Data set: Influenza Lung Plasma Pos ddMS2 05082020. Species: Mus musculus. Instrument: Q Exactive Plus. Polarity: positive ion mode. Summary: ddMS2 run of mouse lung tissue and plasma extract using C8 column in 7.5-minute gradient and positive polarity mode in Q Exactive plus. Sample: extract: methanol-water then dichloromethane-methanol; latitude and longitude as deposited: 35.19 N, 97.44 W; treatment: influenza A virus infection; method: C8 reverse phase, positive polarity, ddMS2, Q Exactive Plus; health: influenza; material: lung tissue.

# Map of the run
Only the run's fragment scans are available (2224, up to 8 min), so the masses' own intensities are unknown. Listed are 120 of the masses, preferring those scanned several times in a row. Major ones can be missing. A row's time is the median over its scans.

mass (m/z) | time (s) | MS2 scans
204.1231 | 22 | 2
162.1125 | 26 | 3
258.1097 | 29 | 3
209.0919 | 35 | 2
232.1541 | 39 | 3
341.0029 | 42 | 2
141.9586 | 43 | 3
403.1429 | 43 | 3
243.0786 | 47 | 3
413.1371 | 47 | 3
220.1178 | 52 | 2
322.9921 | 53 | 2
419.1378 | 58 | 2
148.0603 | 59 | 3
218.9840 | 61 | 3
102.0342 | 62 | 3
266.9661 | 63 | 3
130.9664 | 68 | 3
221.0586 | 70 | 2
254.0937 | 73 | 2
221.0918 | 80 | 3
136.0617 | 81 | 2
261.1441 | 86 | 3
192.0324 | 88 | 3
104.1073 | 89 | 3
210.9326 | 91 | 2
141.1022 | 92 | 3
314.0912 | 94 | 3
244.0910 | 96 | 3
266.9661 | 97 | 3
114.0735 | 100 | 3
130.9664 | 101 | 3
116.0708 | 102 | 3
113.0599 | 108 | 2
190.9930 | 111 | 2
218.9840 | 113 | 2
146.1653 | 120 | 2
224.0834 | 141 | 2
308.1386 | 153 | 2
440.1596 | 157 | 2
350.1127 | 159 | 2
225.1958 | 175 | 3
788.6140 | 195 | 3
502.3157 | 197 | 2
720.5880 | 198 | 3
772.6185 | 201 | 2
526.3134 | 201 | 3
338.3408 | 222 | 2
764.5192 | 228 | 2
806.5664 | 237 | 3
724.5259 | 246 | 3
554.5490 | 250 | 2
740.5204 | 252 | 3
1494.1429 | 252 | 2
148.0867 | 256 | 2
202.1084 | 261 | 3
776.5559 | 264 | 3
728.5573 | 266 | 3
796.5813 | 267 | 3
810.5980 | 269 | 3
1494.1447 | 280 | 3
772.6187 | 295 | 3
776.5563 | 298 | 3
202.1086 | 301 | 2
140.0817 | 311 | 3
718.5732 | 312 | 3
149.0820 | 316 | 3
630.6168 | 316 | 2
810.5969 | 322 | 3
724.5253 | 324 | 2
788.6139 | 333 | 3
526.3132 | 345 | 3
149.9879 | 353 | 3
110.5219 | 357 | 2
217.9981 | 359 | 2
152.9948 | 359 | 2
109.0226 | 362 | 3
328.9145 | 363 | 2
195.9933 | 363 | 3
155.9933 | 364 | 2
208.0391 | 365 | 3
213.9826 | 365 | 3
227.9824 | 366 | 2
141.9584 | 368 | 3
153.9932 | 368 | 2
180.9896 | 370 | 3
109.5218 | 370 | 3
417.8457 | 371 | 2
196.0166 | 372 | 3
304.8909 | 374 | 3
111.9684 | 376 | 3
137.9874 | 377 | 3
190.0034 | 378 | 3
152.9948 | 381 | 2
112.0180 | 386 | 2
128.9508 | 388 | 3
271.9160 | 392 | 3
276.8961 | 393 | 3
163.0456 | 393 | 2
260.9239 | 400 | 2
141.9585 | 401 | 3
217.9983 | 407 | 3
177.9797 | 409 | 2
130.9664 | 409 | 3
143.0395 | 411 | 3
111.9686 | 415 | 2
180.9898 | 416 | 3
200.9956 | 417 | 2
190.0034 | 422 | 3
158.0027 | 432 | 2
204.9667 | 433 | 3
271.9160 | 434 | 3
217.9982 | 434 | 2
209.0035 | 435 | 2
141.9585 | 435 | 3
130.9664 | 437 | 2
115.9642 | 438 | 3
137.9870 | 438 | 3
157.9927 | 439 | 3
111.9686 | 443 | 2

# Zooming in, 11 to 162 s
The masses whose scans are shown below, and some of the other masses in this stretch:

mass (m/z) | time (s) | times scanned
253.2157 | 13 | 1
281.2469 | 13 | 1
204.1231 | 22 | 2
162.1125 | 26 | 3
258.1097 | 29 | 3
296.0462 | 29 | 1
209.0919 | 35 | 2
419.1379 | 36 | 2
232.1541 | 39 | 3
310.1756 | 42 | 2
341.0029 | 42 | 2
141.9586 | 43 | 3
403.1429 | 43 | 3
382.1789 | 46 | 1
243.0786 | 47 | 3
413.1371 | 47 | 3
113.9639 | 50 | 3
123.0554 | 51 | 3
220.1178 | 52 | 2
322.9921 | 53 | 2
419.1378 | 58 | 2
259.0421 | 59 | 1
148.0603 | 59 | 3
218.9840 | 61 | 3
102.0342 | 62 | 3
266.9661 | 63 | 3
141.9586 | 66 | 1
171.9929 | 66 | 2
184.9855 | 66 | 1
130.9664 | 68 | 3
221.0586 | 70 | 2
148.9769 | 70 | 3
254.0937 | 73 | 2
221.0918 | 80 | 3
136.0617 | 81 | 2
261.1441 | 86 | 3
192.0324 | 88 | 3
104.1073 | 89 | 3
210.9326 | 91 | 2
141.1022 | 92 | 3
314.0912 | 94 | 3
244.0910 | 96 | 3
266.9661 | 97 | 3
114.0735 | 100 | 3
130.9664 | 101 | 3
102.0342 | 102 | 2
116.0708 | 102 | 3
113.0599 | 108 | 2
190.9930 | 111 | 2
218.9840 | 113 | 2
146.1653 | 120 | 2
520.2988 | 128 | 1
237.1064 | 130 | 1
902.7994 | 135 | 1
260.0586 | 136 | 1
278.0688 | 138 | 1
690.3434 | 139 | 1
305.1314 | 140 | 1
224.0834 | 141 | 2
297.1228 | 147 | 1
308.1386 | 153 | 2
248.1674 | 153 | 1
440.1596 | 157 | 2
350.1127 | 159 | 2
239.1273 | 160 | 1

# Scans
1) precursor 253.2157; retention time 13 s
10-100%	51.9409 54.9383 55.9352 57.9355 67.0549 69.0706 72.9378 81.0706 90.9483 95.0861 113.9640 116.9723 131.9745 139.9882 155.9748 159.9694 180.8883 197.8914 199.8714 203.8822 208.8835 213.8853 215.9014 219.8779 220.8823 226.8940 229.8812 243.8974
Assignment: Ion formula probably C16H29O2+. Much of the strong signal is not assigned to this ion.

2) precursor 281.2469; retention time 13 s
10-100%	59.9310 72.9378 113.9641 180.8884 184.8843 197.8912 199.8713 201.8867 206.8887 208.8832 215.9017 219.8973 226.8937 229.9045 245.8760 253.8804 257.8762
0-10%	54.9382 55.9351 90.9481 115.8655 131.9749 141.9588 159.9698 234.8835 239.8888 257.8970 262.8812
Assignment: Composition C18H33O2+; not identified further. This scan alone may not settle the call. Much of the strong signal is not assigned to this ion.

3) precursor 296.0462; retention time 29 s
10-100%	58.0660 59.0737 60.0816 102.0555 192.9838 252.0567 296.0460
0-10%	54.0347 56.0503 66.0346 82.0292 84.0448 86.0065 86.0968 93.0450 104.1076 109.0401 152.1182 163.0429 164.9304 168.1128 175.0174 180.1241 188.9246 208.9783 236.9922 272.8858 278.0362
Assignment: Tentative formulas, best first: C8H15N3O5PS+ 0.11. Small ions: 109.0401 C5H5N2O+, 93.0450 C5H5N2+, 86.0968 C5H12N+, 84.0448 C4H6NO+, 82.0292 C4H4NO+, 66.0346 C4H4N+, 60.0816 C3H10N+, 58.0660 C3H8N+, 56.0503 C3H6N+, 54.0347 C3H4N+.

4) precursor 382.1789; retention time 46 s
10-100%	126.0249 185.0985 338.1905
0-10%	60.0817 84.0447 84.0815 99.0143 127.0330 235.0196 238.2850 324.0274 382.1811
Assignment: Tentative formulas, best first: C18H28N3O4S+ 0.41. Mass differences fit CO2 to 338.1905. Small ions: 60.0817 C3H10N+.

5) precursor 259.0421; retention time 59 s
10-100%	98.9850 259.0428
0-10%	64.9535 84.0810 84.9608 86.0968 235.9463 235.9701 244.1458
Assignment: Likely inorganic or metal-containing ion.

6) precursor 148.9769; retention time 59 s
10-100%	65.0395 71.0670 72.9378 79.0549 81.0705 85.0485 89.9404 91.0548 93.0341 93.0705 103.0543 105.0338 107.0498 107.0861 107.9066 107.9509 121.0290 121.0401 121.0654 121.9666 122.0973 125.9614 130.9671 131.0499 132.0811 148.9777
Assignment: Mass differences fit H2O to 130.9671, HCN to 121.9666.

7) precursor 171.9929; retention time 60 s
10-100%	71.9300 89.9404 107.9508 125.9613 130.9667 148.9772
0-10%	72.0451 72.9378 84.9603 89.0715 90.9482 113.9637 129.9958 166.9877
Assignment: Likely inorganic or metal-containing ion.

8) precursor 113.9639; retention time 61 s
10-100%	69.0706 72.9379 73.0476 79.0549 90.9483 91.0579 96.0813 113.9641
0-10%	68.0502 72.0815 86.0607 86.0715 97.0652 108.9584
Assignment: Reads as iron adduct ion (FeC2H4NO+).

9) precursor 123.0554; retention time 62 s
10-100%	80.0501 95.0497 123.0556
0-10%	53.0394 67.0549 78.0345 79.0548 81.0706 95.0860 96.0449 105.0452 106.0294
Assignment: Composition C6H7N2O+; not identified further.

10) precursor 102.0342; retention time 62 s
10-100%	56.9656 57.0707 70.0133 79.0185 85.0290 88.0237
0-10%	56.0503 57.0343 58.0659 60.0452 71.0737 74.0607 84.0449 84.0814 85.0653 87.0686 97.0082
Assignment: No annotation.

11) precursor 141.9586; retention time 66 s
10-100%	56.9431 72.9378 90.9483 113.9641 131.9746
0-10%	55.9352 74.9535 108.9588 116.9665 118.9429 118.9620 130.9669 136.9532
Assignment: Likely inorganic or metal-containing ion.

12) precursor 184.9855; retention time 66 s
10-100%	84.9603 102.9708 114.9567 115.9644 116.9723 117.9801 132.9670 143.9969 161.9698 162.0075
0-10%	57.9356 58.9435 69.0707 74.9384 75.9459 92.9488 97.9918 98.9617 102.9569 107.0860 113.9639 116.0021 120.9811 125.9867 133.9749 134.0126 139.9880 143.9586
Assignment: Likely inorganic or metal-containing ion.

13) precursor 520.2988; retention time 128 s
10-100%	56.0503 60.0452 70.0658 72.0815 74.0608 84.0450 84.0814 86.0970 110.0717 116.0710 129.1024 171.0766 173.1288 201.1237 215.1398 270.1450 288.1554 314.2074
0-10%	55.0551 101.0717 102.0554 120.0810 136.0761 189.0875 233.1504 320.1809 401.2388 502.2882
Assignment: Likely formula C22H41N5O9 ([M+H]+, ion C22H42N5O9+).
Fragment ions:
  55.0551 = C4H7+
  56.0503 = C3H6N+
  60.0452 = C2H6NO+
  70.0658 = C4H8N+
  72.0815 = C4H10N+
  74.0608 = C3H8NO+
  84.0450 = C4H6NO+
  84.0814 = C5H10N+
  86.0970 = C5H12N+
  101.0717 = C4H9N2O+
  102.0554 = C4H8NO2+
  110.0717 = C5H8N3+
  116.0710 = C5H10NO2+
  120.0810 = C8H10N+
  129.1024 = C6H13N2O+
  136.0761 = C8H10NO+
  171.0766 = C7H11N2O3+
  173.1288 = C8H17N2O2+
  189.0875 = C7H13N2O4+
  201.1237 = C9H17N2O3+
  215.1398 = C10H19N2O3+
  233.1504 = C10H21N2O4+
  270.1450 = C12H20N3O4+
  288.1554 = C12H22N3O5+
  314.2074 = C15H28N3O4+
  502.2882 = C22H40N5O8+ (loss of H2O)

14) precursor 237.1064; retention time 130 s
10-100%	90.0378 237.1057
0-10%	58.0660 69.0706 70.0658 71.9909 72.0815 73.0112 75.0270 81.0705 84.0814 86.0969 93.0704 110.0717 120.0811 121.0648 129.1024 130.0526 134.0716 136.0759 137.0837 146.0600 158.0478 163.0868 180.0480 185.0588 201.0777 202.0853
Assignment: Likely formula C12H16N2OS ([M+H]+, ion C12H17N2OS+).
Candidates for C12H16N2OS [M+H]+, with the chance of each:
  4-(5,6-dihydro-4H-1,3-thiazin-2-ylamino)-3,5-dimethylphenol, Cc1cc(O)cc(C)c1NC1=NCCCS1 0.07
  3-(5,6-dihydro-4H-1,3-thiazin-2-ylamino)-2,4-dimethylphenol, Cc1ccc(O)c(C)c1NC1=NCCCS1 0.04
  something else 0.89
Fragment ions:
  58.0660 = C3H8N+ (loss of C9H9NOS)
  69.0706 = C5H9+ (loss of C7H8N2OS)
  70.0658 = C4H8N+ (loss of C8H9NOS)
  71.9909 = C2H2NS+ (loss of C10H15NO)
  72.0815 = C4H10N+ (loss of C8H7NOS)
  73.0112 = C3H5S+ (loss of C9H12N2O)
  75.0270 = C3H7S+ (loss of C9H10N2O)
  81.0705 = C6H9+ (loss of C6H8N2OS)
  84.0814 = C5H10N+ (loss of C7H7NOS)
  86.0969 = C5H12N+ (loss of C7H5NOS)
  90.0378 = C3H8NS+ (loss of C9H9NO)
  93.0704 = C7H9+ (loss of C5H8N2OS)
  120.0811 = C8H10N+ (loss of C4H7NOS)
  121.0648 = C8H9O+ (loss of C4H8N2S)
  129.1024 = C6H13N2O+ (loss of C6H4S)
  137.0837 = C8H11NO+•
  146.0600 = C9H8NO+ (loss of C3H9NS)
  163.0868 = C9H11N2O+ (loss of C3H6S)
  180.0480 = C9H10NOS+ (loss of C3H7N)
  237.1057 = C12H17N2OS+ (precursor)

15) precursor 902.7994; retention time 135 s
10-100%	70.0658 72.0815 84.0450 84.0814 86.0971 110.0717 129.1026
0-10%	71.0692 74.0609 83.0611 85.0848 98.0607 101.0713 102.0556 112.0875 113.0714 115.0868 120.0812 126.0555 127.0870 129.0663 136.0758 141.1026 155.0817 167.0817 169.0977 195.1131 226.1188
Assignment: Small ions: 120.0812 C8H10N+, 115.0868 C5H11N2O+, 110.0717 C5H8N3+, 102.0556 C4H8NO2+, 101.0713 C4H9N2O+, 86.0971 C5H12N+, 84.0814 C5H10N+, 84.0450 C4H6NO+, 72.0815 C4H10N+, 70.0658 C4H8N+.

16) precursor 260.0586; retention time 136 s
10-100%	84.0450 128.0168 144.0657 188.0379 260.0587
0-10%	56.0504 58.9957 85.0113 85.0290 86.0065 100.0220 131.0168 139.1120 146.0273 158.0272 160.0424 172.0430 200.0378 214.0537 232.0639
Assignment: The ion is best explained as C10H14NO5S+.
Fragment ions:
  56.0504 = C3H6N+
  58.9957 = C2H3S+
  84.0450 = C4H6NO+ (loss of C6H8O4S)
  86.0065 = C3H4NS+ (loss of C7H10O5)
  128.0168 = C5H6NOS+ (loss of C5H8O4)
  144.0657 = C6H10NO3+ (loss of C4H4O2S)
  158.0272 = C6H8NO2S+ (loss of C4H6O3)
  188.0379 = C7H10NO3S+ (loss of C3H4O2)
  200.0378 = C8H10NO3S+ (loss of C2H4O2)
  214.0537 = C9H12NO3S+ (loss of CH2O2)
  260.0587 = C10H14NO5S+ (precursor)

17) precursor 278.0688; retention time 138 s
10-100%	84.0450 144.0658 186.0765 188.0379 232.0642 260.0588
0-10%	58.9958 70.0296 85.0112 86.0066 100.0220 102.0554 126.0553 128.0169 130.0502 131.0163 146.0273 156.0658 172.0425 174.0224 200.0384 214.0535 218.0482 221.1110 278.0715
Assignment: Formula C10H15NO6S ([M+H]+), rings plus double bonds: 4. No structure assigned.
Fragment ions:
  58.9958 = C2H3S+
  84.0450 = C4H6NO+ (loss of C6H10O5S)
  86.0066 = C3H4NS+ (loss of C7H12O6)
  128.0169 = C5H6NOS+ (loss of C5H10O5)
  130.0502 = C5H8NO3+ (loss of C5H8O3S)
  144.0658 = C6H10NO3+ (loss of C4H6O3S)
  156.0658 = C7H10NO3+ (loss of C3H6O3S)
  172.0425 = C7H10NO2S+ (loss of C3H6O4)
  186.0765 = C8H12NO4+ (loss of C2H4O2S)
  188.0379 = C7H10NO3S+ (loss of C3H6O3)
  214.0535 = C9H12NO3S+ (loss of CH2O2 + H2O)
  218.0482 = C8H12NO4S+ (loss of C2H4O2)
  232.0642 = C9H14NO4S+ (loss of CH2O2)
  260.0588 = C10H14NO5S+ (loss of H2O)
  278.0715 = C10H16NO6S+ (precursor)

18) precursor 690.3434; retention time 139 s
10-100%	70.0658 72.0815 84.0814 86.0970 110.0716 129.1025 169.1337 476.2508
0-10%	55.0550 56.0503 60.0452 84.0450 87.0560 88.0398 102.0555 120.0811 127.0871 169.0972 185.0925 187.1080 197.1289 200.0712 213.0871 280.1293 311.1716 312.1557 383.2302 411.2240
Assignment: Likely formula C32H47N7O10 ([M+H]+, ion C32H48N7O10+). Class: Carboxylic acids and derivatives.
Candidates for C32H47N7O10 [M+H]+, with the chance of each:
  CC(C)C(N)C(=O)NC(CC(=O)O)C(=O)N1CCCC1C(=O)NC(C(=O)NC(CC(N)=O)C(=O)NC(Cc1ccccc1)C(=O)O)C(C)C (in silico) 0.15
  something else 0.85
Fragment ions:
  56.0503 = C3H6N+
  70.0658 = C4H8N+
  72.0815 = C4H10N+
  84.0450 = C4H6NO+
  84.0814 = C5H10N+
  86.0970 = C5H12N+
  110.0716 = C5H8N3+
  120.0811 = C8H10N+
  129.1025 = C6H13N2O+
  169.1337 = C9H17N2O+
  197.1289 = C10H17N2O2+

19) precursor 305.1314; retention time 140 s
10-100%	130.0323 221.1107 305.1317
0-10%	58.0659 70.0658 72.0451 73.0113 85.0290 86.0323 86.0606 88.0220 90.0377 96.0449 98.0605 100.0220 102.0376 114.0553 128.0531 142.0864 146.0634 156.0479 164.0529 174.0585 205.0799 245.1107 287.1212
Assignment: Likely formula C16H20N2O2S ([M+H]+, ion C16H21N2O2S+).
Fragment ions:
  58.0659 = C3H8N+
  70.0658 = C4H8N+
  72.0451 = C3H6NO+
  85.0290 = C4H5O2+
  86.0606 = C4H8NO+
  88.0220 = C3H6NS+
  90.0377 = C3H8NS+
  96.0449 = C5H6NO+
  98.0605 = C5H8NO+
  100.0220 = C4H6NS+
  114.0553 = C5H8NO2+ (loss of C11H13NS)
  128.0531 = C6H10NS+ (loss of C10H11NO2)
  130.0323 = C5H8NOS+ (loss of C11H13NO)
  156.0479 = C7H10NOS+ (loss of C9H11NO)
  174.0585 = C7H12NO2S+ (loss of C9H9N)
  221.1107 = C12H17N2S+ (loss of C4H4O2)
  305.1317 = C16H21N2O2S+ (precursor)

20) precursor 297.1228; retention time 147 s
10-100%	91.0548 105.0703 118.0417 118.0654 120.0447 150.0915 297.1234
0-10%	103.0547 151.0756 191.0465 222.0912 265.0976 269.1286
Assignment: Likely formula C17H16N2O3 ([M+H]+, ion C17H17N2O3+).
Fragment ions:
  91.0548 = C7H7+
  105.0703 = C8H9+ (loss of C9H8N2O3)
  118.0417 = C8H6O+•
  118.0654 = C8H8N+ (loss of C9H9NO3)
  120.0447 = C7H6NO+ (loss of C10H11NO2)
  150.0915 = C9H12NO+ (loss of C8H5NO2)
  191.0465 = C9H7N2O3+ (loss of C8H10)
  222.0912 = C15H12NO+ (loss of C2H5NO2)
  265.0976 = C16H13N2O2+ (loss of CH4O)
  297.1234 = C17H17N2O3+ (precursor)

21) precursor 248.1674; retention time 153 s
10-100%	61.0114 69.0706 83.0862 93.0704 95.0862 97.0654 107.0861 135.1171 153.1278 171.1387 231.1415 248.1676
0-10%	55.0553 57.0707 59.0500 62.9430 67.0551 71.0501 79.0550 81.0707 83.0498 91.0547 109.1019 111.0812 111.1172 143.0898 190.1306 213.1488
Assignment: Composition C12H26NO2S+; not identified further.
Fragment ions:
  55.0553 = C4H7+ (loss of C8H19NO2S)
  57.0707 = C4H9+ (loss of C8H17NO2S)
  61.0114 = C2H5S+ (loss of C10H21NO2)
  67.0551 = C5H7+
  69.0706 = C5H9+ (loss of C7H17NO2S)
  71.0501 = C4H7O+ (loss of C8H19NOS)
  79.0550 = C6H7+
  81.0707 = C6H9+
  83.0498 = C5H7O+
  83.0862 = C6H11+ (loss of C6H15NO2S)
  91.0547 = C7H7+
  93.0704 = C7H9+
  95.0862 = C7H11+
  97.0654 = C6H9O+
  107.0861 = C8H11+
  111.0812 = C7H11O+
  111.1172 = C8H15+ (loss of C4H11NO2S)
  135.1171 = C10H15+
  143.0898 = C8H15S+ (loss of C4H11NO2)
  153.1278 = C10H17O+
  171.1387 = C10H19O2+ (loss of C2H7NS)
  231.1415 = C12H23O2S+ (loss of NH3)
  248.1676 = C12H26NO2S+ (precursor)

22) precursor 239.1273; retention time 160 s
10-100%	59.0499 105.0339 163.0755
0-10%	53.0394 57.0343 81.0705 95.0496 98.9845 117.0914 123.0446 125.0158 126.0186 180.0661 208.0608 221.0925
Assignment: Likely formula C13H18O4 ([M+H]+, ion C13H19O4+).
Candidates for C13H18O4 [M+H]+, with the chance of each:
  2-[2-(2-methoxyethoxy)ethoxy]-1-phenylethanone, COCCOCCOCC(=O)c1ccccc1 0.14
  1-(2-hydroxypropoxy)propan-2-yl benzoate, CC(O)COCC(C)OC(=O)c1ccccc1 0.09
  something else 0.77
Fragment ions:
  59.0499 = C3H7O+ (loss of C10H12O3)
  95.0496 = C6H7O+ (loss of C7H12O3)
  105.0339 = C7H5O+ (loss of C6H14O3)
  117.0914 = C6H13O2+ (loss of C7H6O2)
  163.0755 = C10H11O2+ (loss of C3H8O2)

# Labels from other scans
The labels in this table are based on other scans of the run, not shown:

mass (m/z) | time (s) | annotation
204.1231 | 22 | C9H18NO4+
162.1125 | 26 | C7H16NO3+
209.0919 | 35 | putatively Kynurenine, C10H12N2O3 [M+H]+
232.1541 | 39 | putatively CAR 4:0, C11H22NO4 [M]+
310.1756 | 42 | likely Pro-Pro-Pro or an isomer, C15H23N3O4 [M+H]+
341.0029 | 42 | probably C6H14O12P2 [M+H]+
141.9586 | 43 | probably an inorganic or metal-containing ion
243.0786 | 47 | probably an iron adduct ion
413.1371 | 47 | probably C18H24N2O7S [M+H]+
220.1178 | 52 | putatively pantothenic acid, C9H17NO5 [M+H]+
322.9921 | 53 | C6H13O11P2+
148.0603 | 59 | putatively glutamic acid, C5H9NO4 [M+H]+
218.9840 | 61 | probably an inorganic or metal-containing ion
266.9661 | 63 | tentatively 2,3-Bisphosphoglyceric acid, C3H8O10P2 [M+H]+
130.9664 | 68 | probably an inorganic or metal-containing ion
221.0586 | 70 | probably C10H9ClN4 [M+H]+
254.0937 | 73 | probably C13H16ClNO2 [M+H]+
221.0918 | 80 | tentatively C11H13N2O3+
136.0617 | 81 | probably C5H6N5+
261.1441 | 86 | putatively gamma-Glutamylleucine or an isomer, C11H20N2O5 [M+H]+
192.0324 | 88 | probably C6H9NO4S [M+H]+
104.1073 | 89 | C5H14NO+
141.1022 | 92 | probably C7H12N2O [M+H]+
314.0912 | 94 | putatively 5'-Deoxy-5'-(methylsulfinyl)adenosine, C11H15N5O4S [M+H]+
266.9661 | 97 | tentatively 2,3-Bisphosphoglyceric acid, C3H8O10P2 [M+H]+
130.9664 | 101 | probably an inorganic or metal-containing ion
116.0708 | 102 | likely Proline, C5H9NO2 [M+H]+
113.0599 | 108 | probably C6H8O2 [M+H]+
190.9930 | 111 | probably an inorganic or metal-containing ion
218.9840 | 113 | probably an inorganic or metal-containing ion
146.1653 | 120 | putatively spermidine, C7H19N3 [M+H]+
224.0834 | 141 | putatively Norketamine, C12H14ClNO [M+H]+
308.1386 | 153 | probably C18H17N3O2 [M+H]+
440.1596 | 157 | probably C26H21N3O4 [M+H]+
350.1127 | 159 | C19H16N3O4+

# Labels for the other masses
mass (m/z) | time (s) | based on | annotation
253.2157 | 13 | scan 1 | tentatively C16H29O2+ (the spectrum may be mixed)
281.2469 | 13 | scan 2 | probably C18H33O2+ (the spectrum may be mixed)
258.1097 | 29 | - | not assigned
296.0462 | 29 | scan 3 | not assigned
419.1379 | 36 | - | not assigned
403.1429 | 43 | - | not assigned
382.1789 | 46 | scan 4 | not assigned
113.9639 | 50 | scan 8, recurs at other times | probably an iron adduct ion (perhaps background, or a peak's tail)
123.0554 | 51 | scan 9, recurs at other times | probably C6H7N2O+ (perhaps background, or a peak's tail)
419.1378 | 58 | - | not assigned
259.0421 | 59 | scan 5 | probably an inorganic or metal-containing ion
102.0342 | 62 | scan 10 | not assigned
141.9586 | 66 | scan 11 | probably an inorganic or metal-containing ion
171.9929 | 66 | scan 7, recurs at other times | probably an inorganic or metal-containing ion (perhaps background, or a peak's tail)
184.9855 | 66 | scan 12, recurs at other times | probably an inorganic or metal-containing ion (perhaps background, or a peak's tail)
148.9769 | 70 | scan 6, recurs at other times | not assigned (perhaps background, or a peak's tail)
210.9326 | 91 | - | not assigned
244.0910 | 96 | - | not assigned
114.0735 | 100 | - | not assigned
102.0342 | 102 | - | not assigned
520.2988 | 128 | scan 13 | probably C22H41N5O9 [M+H]+
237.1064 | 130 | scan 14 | probably C12H16N2OS [M+H]+
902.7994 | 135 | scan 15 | not assigned
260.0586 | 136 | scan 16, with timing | probably [M+H-H2O]+ of the molecule that gives 278.0688 (C10H15NO6S)
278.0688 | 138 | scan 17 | probably C10H15NO6S [M+H]+
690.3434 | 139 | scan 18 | probably C32H47N7O10 [M+H]+
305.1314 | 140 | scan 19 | probably C16H20N2O2S [M+H]+
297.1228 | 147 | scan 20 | probably C17H16N2O3 [M+H]+
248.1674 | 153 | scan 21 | C12H26NO2S+
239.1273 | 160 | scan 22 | probably C13H18O4 [M+H]+

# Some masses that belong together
- At 138 s, 2 masses probably come from one molecule, C10H15NO6S: 278.0688 [M+H]+ and 260.0586 [M+H-H2O]+.